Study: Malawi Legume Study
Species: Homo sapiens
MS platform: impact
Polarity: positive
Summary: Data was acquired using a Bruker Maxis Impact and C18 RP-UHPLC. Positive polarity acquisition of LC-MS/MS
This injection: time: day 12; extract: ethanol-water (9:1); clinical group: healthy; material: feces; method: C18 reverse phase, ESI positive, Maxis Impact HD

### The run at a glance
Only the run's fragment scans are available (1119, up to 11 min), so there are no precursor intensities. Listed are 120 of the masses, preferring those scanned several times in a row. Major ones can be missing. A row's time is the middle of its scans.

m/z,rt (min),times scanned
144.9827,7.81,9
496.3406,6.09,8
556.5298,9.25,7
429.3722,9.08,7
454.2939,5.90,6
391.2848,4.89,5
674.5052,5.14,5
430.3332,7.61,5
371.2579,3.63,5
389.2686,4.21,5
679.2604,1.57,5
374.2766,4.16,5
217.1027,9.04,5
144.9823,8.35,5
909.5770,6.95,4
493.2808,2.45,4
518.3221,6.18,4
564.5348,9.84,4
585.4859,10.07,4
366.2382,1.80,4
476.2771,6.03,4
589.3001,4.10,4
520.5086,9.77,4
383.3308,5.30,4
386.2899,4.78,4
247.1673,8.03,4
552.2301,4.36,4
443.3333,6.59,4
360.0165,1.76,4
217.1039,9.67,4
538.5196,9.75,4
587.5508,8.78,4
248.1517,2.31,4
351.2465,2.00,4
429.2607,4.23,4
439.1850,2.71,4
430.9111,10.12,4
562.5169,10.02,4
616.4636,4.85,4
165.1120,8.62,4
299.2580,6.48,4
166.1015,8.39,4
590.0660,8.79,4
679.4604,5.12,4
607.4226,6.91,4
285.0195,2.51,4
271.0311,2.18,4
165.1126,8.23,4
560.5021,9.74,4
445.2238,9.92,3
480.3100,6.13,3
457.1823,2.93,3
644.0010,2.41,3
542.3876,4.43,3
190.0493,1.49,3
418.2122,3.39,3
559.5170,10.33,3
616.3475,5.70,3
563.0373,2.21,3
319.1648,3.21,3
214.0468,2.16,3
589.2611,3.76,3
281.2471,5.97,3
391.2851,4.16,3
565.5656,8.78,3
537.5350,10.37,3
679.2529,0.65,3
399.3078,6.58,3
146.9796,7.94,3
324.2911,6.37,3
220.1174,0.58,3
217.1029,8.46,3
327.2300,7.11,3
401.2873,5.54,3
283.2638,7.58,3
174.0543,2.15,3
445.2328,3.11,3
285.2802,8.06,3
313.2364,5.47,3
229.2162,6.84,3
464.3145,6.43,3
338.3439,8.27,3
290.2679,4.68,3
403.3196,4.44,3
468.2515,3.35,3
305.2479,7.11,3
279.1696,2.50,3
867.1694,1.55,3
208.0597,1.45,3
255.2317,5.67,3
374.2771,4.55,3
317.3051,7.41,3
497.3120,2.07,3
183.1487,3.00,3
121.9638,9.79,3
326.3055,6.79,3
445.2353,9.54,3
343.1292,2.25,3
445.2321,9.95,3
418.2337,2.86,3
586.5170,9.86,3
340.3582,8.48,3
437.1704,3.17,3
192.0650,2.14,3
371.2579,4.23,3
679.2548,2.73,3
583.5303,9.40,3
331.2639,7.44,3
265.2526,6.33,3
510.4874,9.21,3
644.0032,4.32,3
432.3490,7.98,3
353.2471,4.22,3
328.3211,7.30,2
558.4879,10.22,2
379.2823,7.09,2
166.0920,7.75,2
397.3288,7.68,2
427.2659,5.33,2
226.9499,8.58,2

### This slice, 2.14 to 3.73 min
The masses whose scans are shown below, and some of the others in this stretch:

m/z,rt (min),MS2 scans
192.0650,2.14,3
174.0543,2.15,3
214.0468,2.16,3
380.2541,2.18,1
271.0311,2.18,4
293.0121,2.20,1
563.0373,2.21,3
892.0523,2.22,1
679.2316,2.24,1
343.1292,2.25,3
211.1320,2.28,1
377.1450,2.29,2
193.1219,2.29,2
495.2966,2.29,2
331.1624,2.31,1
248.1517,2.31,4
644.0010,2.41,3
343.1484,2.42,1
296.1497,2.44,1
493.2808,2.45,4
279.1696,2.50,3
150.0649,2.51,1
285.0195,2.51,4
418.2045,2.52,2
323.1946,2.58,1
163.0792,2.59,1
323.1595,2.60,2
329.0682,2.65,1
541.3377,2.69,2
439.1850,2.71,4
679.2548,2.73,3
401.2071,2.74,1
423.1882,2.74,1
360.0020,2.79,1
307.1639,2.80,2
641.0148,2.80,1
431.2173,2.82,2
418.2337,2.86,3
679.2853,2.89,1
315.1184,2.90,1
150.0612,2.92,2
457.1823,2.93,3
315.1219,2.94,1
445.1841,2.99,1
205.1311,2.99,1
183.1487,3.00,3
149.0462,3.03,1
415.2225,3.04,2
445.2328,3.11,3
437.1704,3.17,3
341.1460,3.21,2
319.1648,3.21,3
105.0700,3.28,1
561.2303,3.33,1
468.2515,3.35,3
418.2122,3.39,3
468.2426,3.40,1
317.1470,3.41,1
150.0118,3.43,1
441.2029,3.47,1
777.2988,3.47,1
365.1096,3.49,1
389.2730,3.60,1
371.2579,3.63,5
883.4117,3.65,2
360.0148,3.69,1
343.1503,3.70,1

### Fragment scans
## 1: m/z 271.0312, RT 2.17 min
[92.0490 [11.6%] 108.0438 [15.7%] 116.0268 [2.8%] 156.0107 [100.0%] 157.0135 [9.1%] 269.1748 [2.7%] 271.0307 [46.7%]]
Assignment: [M+H]+ of sulfamethizole (C9H10N4O2S2); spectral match. Cc1nnc(NS(=O)(=O)c2ccc(N)cc2)s1.
Assigned peaks: 92.0490: C6H6N+ (piece *c1ccc(N)cc1) | 108.0438: C6H6NO+ | 116.0268: C3H6N3S+ | 156.0107: C6H6NO2S+ (piece *S(=O)(=O)c1ccc(N)cc1) | 271.0307: precursor

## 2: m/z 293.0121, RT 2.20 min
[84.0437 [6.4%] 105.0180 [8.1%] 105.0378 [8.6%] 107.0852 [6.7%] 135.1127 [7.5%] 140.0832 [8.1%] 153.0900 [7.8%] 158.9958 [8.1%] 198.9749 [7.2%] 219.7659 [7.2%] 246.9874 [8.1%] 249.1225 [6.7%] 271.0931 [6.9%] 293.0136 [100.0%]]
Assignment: Appears at about the same time as scan 1, and together they fit one molecule, C9H10N4O2S2, as [M+H]+ there and [M+Na]+ here. So this ion is probably C9H10N4NaO2S2+.

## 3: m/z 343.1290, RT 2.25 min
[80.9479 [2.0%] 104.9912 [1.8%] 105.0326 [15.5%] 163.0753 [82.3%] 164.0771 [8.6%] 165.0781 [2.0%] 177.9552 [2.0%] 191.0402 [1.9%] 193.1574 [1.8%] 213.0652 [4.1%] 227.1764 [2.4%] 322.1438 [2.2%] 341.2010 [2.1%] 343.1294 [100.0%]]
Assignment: Likely formula C18H18N2O5 ([M+H]+, ion C18H19N2O5+). A better scan would help confirm this. (p = 0.72).
Assigned peaks: 105.0326: C7H5O+ | 163.0753: C10H11O2+ | 213.0652: C12H9N2O2+ | 343.1294: precursor

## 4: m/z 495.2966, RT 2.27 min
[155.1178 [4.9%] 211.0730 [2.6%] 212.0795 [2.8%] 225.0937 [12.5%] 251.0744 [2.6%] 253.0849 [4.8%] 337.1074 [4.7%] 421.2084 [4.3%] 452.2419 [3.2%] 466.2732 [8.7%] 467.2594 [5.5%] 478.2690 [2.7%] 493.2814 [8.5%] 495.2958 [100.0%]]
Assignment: Ion formula C28H39N4O4+; adduct and structure open. A better scan would help confirm this.

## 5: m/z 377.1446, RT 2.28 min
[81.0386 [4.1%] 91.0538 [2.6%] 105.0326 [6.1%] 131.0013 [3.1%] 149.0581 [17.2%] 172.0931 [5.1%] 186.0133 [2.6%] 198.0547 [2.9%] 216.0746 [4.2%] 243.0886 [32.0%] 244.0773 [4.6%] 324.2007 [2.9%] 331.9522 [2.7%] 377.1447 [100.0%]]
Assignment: Tentatively Riboflavin, Cc1cc2nc3c(=O)[nH]c(=O)nc-3n(CC(O)C(O)C(O)CO)c2cc1C (C17H20N4O6, [M+H]+). (p = 0.56). Likely class: Pteridines and derivatives.
Chance of each structure for C17H20N4O6 [M+H]+: Riboflavin, Cc1cc2nc3c(=O)[nH]c(=O)nc-3n(CC(O)C(O)C(O)CO)c2cc1C 56% | other 44%
Assigned peaks: 91.0538: C7H7+ | 105.0326: C7H5O+ | 186.0133: C5H4N3O5+ | 198.0547: C12H8NO2+ | 243.0886: C12H11N4O2+ | 377.1447: precursor

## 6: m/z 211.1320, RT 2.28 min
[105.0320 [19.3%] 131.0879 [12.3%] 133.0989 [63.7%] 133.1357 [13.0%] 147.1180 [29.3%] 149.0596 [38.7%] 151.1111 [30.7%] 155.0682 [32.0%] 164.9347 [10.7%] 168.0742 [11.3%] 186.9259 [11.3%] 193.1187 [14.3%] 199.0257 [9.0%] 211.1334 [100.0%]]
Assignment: Ion formula C12H19O3+; adduct and structure open.

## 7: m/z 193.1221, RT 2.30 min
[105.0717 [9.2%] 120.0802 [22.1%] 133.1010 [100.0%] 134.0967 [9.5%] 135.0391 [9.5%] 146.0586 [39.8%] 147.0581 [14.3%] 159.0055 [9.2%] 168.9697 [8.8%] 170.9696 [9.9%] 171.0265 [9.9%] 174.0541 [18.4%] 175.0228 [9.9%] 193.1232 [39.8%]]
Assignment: Neutral losses: C2H4O2 to 133.1010. By mass alone: 134.0967 C9H12N+, 133.1010 C10H13+.

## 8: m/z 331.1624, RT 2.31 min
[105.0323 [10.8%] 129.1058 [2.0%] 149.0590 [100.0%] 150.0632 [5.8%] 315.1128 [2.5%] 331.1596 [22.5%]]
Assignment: Best ion formula, uncertain: C16H24N2NaO4+. A better scan would help confirm this. (p = 0.79).
Assigned peaks: 149.0590: C9H9O2+ | 331.1596: precursor

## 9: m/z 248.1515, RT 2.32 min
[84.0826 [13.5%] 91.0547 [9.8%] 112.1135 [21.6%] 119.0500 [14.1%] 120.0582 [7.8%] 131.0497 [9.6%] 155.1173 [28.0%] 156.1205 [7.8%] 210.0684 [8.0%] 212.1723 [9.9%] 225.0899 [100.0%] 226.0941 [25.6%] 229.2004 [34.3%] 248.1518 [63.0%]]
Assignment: Not annotated.

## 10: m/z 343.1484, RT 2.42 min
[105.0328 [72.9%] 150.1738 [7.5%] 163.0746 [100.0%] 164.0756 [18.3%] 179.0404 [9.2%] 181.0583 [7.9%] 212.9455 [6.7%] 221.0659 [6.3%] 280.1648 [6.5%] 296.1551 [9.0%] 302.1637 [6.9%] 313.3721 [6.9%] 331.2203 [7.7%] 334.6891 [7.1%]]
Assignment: Best ion formula, uncertain: C19H23N2O2S+. (p = 0.55).
Assigned peaks: 105.0328: C7H5O+ | 163.0746: C10H11O2+

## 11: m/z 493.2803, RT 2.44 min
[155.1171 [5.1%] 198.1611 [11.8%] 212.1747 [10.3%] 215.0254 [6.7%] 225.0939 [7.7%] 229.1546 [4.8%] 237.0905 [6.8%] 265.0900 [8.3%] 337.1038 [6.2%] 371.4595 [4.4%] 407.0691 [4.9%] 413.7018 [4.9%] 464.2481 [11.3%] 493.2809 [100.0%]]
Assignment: [M+H]+ of C28H36N4O4; a weak lead is O=C1C2c3cc(ccc3OC2c2ccc(O)cc2)C2CC(O)=NCCCN1CCCCNCCCN2 or something close to it. A better scan would help confirm this. (p = 0.51).
Chance of each structure for C28H36N4O4 [M+H]+: O=C1C2c3cc(ccc3OC2c2ccc(O)cc2)C2CC(O)=NCCCN1CCCCNCCCN2 34% | O=C1CC2NCCCNCCCCN(CCCN1)C(=O)C1c3c(cccc32)OC1c1ccc(O)cc1 10% | O=C1CC2NCCCNCCCCN(CCCN1)C(=O)C=Cc1ccc(O)c(c1)Oc1ccc2cc1 5% | other 51%
Assigned peaks: 155.1171: C8H15N2O+ | 198.1611: C10H20N3O+ | 212.1747: C11H22N3O+ | 229.1546: C11H21N2O3+ | 237.0905: C16H13O2+ | 493.2809: precursor

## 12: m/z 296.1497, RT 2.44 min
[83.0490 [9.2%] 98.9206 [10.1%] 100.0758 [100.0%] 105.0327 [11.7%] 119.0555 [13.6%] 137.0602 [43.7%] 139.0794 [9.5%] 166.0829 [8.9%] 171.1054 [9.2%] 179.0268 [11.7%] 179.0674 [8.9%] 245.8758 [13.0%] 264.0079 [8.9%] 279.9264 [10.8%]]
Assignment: Likely formula C15H21NO5 ([M+H]+, ion C15H22NO5+). (p = 0.79).
Assigned peaks: 83.0490: C5H7O+ | 100.0758: C5H10NO+ | 105.0327: C7H5O+ | 137.0602: C8H9O2+

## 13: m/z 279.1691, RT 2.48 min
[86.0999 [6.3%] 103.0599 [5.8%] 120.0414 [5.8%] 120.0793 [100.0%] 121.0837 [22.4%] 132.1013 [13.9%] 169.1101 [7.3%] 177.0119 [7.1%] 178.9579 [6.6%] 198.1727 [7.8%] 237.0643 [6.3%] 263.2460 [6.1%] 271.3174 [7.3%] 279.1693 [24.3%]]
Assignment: Likely formula C15H22N2O3 ([M+H]+, ion C15H23N2O3+). (p = 0.80). Likely class: Carboxylic acids and derivatives.
Assigned peaks: 132.1013: C6H14NO2+ | 279.1693: precursor

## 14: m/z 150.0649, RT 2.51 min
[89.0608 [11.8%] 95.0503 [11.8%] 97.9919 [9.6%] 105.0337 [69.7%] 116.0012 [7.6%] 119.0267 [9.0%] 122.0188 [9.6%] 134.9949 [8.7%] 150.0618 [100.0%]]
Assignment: By mass alone: 89.0608 C4H9O2+. Often a marker: 89.0608 (polyethylene glycol unit); isomers are possible.

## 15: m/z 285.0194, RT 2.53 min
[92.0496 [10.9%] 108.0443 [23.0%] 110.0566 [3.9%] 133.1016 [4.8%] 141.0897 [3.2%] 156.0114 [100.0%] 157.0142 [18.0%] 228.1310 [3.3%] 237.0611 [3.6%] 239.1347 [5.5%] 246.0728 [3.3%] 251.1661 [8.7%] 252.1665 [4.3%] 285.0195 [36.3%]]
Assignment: Tentatively Sulfachloropyridazine, Nc1ccc(S(=O)(=O)Nc2ccc(Cl)nn2)cc1 (C10H9ClN4O2S, [M+H]+). (p = 0.54). Likely class: Benzene and substituted derivatives. A better scan would help confirm this.
Chance of each structure for C10H9ClN4O2S [M+H]+: Sulfachloropyridazine, Nc1ccc(S(=O)(=O)Nc2ccc(Cl)nn2)cc1 54% | Sulfaclozine, Nc1ccc(S(=O)(=O)Nc2cncc(Cl)n2)cc1 33% | sulfachlorpyrazine, Nc1ccc(S(=O)(=O)Nc2cnc(Cl)cn2)cc1 3% | other 10%
Assigned peaks: 92.0496: C6H6N+ | 108.0443: C6H6NO+ | 156.0114: C6H6NO2S+ | 285.0195: precursor

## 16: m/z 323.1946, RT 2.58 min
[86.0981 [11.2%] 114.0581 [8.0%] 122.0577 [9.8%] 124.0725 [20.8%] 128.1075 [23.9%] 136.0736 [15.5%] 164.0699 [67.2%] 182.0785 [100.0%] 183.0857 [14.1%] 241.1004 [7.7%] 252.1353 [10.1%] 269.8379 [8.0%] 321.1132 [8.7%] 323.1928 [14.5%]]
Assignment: Best ion formula, uncertain: C15H28N2NaO4+. (p = 0.54).
Assigned peaks: 122.0577: C5H9NNaO+ | 124.0725: C5H11NNaO+ | 128.1075: C7H14NO+ | 136.0736: C6H11NNaO+ | 164.0699: C9H10NO2+ | 182.0785: C7H13NNaO3+ | 323.1928: precursor

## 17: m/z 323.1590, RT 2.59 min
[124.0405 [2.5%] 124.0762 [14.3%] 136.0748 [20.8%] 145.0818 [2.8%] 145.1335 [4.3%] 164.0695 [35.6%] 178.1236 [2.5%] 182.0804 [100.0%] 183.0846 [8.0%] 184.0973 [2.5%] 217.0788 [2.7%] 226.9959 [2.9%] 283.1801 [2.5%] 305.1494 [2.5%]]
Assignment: Best ion formula, uncertain: C16H23N2O5+. (p = 0.51).
Assigned peaks: 124.0762: C7H10NO+ | 136.0748: C8H10NO+ | 145.1335: C7H17N2O+ | 164.0695: C9H10NO2+ | 182.0804: C9H12NO3+

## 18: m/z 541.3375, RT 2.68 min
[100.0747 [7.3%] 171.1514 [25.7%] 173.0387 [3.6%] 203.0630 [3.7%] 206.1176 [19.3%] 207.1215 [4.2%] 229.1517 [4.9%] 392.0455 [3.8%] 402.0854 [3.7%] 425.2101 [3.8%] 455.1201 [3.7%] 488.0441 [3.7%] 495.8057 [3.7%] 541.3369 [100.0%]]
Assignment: Best ion formula, uncertain: C30H45N4O5+. A better scan would help confirm this.

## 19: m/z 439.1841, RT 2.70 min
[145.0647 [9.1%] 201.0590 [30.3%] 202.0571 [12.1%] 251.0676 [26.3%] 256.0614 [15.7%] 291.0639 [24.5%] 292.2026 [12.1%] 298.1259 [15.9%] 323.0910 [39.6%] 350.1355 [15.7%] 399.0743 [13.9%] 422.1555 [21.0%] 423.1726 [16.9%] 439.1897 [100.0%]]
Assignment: Best ion formula, uncertain: C24H27N2O6+. A better scan would help confirm this. (p = 0.63).
Assigned peaks: 145.0647: C10H9O+ | 251.0676: C11H11N2O5+ | 256.0614: C14H10NO4+ | 291.0639: C18H11O4+ | 323.0910: C19H15O5+ | 439.1897: precursor

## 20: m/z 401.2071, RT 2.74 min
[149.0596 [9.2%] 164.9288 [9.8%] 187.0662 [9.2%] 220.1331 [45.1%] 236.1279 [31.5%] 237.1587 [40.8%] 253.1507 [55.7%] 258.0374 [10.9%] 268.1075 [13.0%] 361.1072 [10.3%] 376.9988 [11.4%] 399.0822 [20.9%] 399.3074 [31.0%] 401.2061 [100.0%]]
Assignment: Ion formula C22H29N2O5+; adduct and structure open. A better scan would help confirm this.

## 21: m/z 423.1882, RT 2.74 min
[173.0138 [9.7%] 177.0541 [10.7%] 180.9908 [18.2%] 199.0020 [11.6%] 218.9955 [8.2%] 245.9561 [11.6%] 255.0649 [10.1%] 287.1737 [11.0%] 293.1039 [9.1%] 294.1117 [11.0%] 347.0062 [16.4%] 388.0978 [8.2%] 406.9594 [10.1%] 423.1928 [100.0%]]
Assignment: Ion formula C22H28N2NaO5+; adduct and structure open. This ion alone may not settle the call.

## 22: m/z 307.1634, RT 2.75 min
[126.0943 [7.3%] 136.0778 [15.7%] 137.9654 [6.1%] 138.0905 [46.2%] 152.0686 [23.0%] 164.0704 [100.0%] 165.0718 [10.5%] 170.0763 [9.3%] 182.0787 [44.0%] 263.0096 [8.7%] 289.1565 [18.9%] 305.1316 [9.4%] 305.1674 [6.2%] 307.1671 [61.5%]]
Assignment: Likely formula C16H22N2O4 ([M+H]+, ion C16H23N2O4+). A better scan would help confirm this. (p = 0.73).
Assigned peaks: 138.0905: C8H12NO+ | 164.0704: C9H10NO2+ | 289.1565: C16H21N2O3+ | 307.1671: precursor

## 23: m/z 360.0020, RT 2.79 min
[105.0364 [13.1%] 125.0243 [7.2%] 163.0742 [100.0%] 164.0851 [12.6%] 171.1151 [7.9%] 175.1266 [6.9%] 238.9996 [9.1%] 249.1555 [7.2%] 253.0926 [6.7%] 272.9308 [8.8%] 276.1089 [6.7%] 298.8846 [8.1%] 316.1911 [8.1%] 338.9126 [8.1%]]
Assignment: By mass alone: 125.0243 C6H5O3+. Candidate ion formulas, none certain: C12H15BrN3O3S+, score 0.10.

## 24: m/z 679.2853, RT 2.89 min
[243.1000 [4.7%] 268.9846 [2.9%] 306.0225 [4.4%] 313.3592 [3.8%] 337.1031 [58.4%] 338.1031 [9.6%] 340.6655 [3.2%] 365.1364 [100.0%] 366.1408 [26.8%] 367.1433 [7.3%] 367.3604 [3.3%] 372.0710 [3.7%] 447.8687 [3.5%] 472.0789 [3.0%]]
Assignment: Candidate ion formulas, none certain: C34H44N2NaO11+, score 0.09.

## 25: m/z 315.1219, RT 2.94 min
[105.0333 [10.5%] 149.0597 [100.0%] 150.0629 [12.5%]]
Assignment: [M+H]+ of C18H18O5, probably Diethylene glycol dibenzoate, O=C(OCCOCCOC(=O)c1ccccc1)c1ccccc1. (p = 0.84).
Chance of each structure for C18H18O5 [M+H]+: Diethylene glycol dibenzoate, O=C(OCCOCCOC(=O)c1ccccc1)c1ccccc1 84% | other 16%
Assigned peaks: 105.0333: C7H5O+ benzoyl | 149.0597: C9H9O2+ (piece *CCOC(=O)c1ccccc1)

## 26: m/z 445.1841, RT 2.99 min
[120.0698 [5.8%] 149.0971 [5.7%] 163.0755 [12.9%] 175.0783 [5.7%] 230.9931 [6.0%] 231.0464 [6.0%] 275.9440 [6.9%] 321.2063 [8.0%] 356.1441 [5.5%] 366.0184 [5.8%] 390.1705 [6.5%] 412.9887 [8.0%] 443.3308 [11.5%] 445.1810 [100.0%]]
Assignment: Best ion formula, uncertain: C22H30NaO8+. This ion alone may not settle the call.

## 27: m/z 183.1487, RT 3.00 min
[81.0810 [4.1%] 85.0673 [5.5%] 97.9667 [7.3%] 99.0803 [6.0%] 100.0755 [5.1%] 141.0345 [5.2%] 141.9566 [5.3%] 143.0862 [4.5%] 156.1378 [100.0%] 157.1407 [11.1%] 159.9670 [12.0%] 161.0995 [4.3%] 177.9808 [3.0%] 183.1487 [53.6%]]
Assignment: Likely formula C10H18N2O ([M+H]+, ion C10H19N2O+). A better scan would help confirm this. (p = 0.85).
Assigned peaks: 99.0803: C6H11O+ | 100.0755: C5H10NO+ | 156.1378: C9H18NO+ | 183.1487: precursor

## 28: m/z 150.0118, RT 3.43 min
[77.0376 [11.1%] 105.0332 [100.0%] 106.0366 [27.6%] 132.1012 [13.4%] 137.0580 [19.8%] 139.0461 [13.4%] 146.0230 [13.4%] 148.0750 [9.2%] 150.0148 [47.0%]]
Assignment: Candidate ion formulas, none certain: C6H4N3S+, score 0.11.

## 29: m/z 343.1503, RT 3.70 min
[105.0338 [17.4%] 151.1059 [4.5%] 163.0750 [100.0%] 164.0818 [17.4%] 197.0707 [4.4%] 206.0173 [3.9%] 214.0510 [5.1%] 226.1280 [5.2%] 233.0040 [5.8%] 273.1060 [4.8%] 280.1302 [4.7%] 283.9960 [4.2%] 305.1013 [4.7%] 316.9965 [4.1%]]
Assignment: Candidate ion formulas, none certain: C15H23N2O7+, score 0.10.

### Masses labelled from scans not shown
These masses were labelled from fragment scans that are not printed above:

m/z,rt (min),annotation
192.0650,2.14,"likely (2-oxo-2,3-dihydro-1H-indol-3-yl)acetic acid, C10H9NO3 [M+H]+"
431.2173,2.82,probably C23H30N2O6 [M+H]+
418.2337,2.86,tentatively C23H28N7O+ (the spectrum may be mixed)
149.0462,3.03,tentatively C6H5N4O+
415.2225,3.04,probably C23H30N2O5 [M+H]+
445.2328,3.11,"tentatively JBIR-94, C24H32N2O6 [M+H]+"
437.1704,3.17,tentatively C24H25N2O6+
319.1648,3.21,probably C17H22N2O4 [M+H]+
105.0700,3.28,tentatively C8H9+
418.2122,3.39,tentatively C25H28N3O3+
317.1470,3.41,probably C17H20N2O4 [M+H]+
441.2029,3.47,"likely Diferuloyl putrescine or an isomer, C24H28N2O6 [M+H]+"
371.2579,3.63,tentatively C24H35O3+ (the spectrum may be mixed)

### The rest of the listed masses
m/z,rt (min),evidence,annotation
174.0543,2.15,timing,"probably [M+H-H2O]+ of the molecule that gives 192.0650 (likely (2-oxo-2,3-dihydro-1H-indol-3-yl)acetic acid)"
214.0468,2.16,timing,"probably [M+Na]+ of the molecule that gives 192.0650 (likely (2-oxo-2,3-dihydro-1H-indol-3-yl)acetic acid)"
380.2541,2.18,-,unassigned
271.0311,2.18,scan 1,"putatively sulfamethizole, C9H10N4O2S2 [M+H]+, often an added standard"
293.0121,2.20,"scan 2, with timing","probably [M+Na]+ of the molecule that gives 271.0311 (putatively sulfamethizole), often an added standard"
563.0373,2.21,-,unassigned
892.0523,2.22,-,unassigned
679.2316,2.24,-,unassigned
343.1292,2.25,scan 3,probably C18H18N2O5 [M+H]+
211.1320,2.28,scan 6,probably C12H19O3+
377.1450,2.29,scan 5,"tentatively Riboflavin, C17H20N4O6 [M+H]+"
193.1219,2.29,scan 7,unassigned
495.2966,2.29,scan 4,probably C28H39N4O4+
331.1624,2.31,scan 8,tentatively C16H24N2NaO4+
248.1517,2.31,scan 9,unassigned
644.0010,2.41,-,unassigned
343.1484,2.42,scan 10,tentatively C19H23N2O2S+
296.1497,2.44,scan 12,probably C15H21NO5 [M+H]+
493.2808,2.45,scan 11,"tentatively O=C1C2c3cc(ccc3OC2c2ccc(O)cc2)C2CC(O)=NCCCN1CCCCNCCCN2 or an isomer, C28H36N4O4 [M+H]+"
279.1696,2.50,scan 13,probably C15H22N2O3 [M+H]+
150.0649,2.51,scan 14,unassigned
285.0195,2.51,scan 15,"tentatively Sulfachloropyridazine, C10H9ClN4O2S [M+H]+, often an added standard"
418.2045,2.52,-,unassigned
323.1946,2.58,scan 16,tentatively C15H28N2NaO4+
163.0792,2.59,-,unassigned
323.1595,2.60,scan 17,tentatively C16H23N2O5+
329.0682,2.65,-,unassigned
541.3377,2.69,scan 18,tentatively C30H45N4O5+
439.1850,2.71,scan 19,tentatively C24H27N2O6+
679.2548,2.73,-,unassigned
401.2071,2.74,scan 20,probably C22H29N2O5+
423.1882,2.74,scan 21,probably C22H28N2NaO5+
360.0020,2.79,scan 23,unassigned
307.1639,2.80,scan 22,probably C16H22N2O4 [M+H]+
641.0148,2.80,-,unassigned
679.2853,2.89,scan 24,unassigned
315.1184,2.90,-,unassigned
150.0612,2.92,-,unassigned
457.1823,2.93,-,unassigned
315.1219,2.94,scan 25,"likely Diethylene glycol dibenzoate, C18H18O5 [M+H]+, usually a lab contaminant"
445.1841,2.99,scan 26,tentatively C22H30NaO8+
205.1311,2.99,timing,probably [M+Na]+ of the molecule that gives 183.1487 (C10H18N2O)
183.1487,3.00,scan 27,probably C10H18N2O [M+H]+
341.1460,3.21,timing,probably [M+Na]+ of the molecule that gives 319.1648 (C17H22N2O4)
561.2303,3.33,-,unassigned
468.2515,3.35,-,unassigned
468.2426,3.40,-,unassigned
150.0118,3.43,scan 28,unassigned
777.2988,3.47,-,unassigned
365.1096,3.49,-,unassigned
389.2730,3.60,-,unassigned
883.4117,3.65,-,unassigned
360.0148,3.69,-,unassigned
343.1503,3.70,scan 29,unassigned

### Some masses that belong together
- At 2.14 min, 3 masses probably come from one molecule, likely (2-oxo-2,3-dihydro-1H-indol-3-yl)acetic acid (C10H9NO3): 192.0650 [M+H]+, 214.0468 [M+Na]+ and 174.0543 [M+H-H2O]+.
- At 2.18 min, 2 masses probably come from one molecule, putatively sulfamethizole (C9H10N4O2S2), often an added standard: 271.0311 [M+H]+ and 293.0121 [M+Na]+.
- At 3.00 min, 2 masses probably come from one molecule, C10H18N2O: 183.1487 [M+H]+ and 205.1311 [M+Na]+.
- At 3.21 min, 2 masses probably come from one molecule, C17H22N2O4: 319.1648 [M+H]+ and 341.1460 [M+Na]+.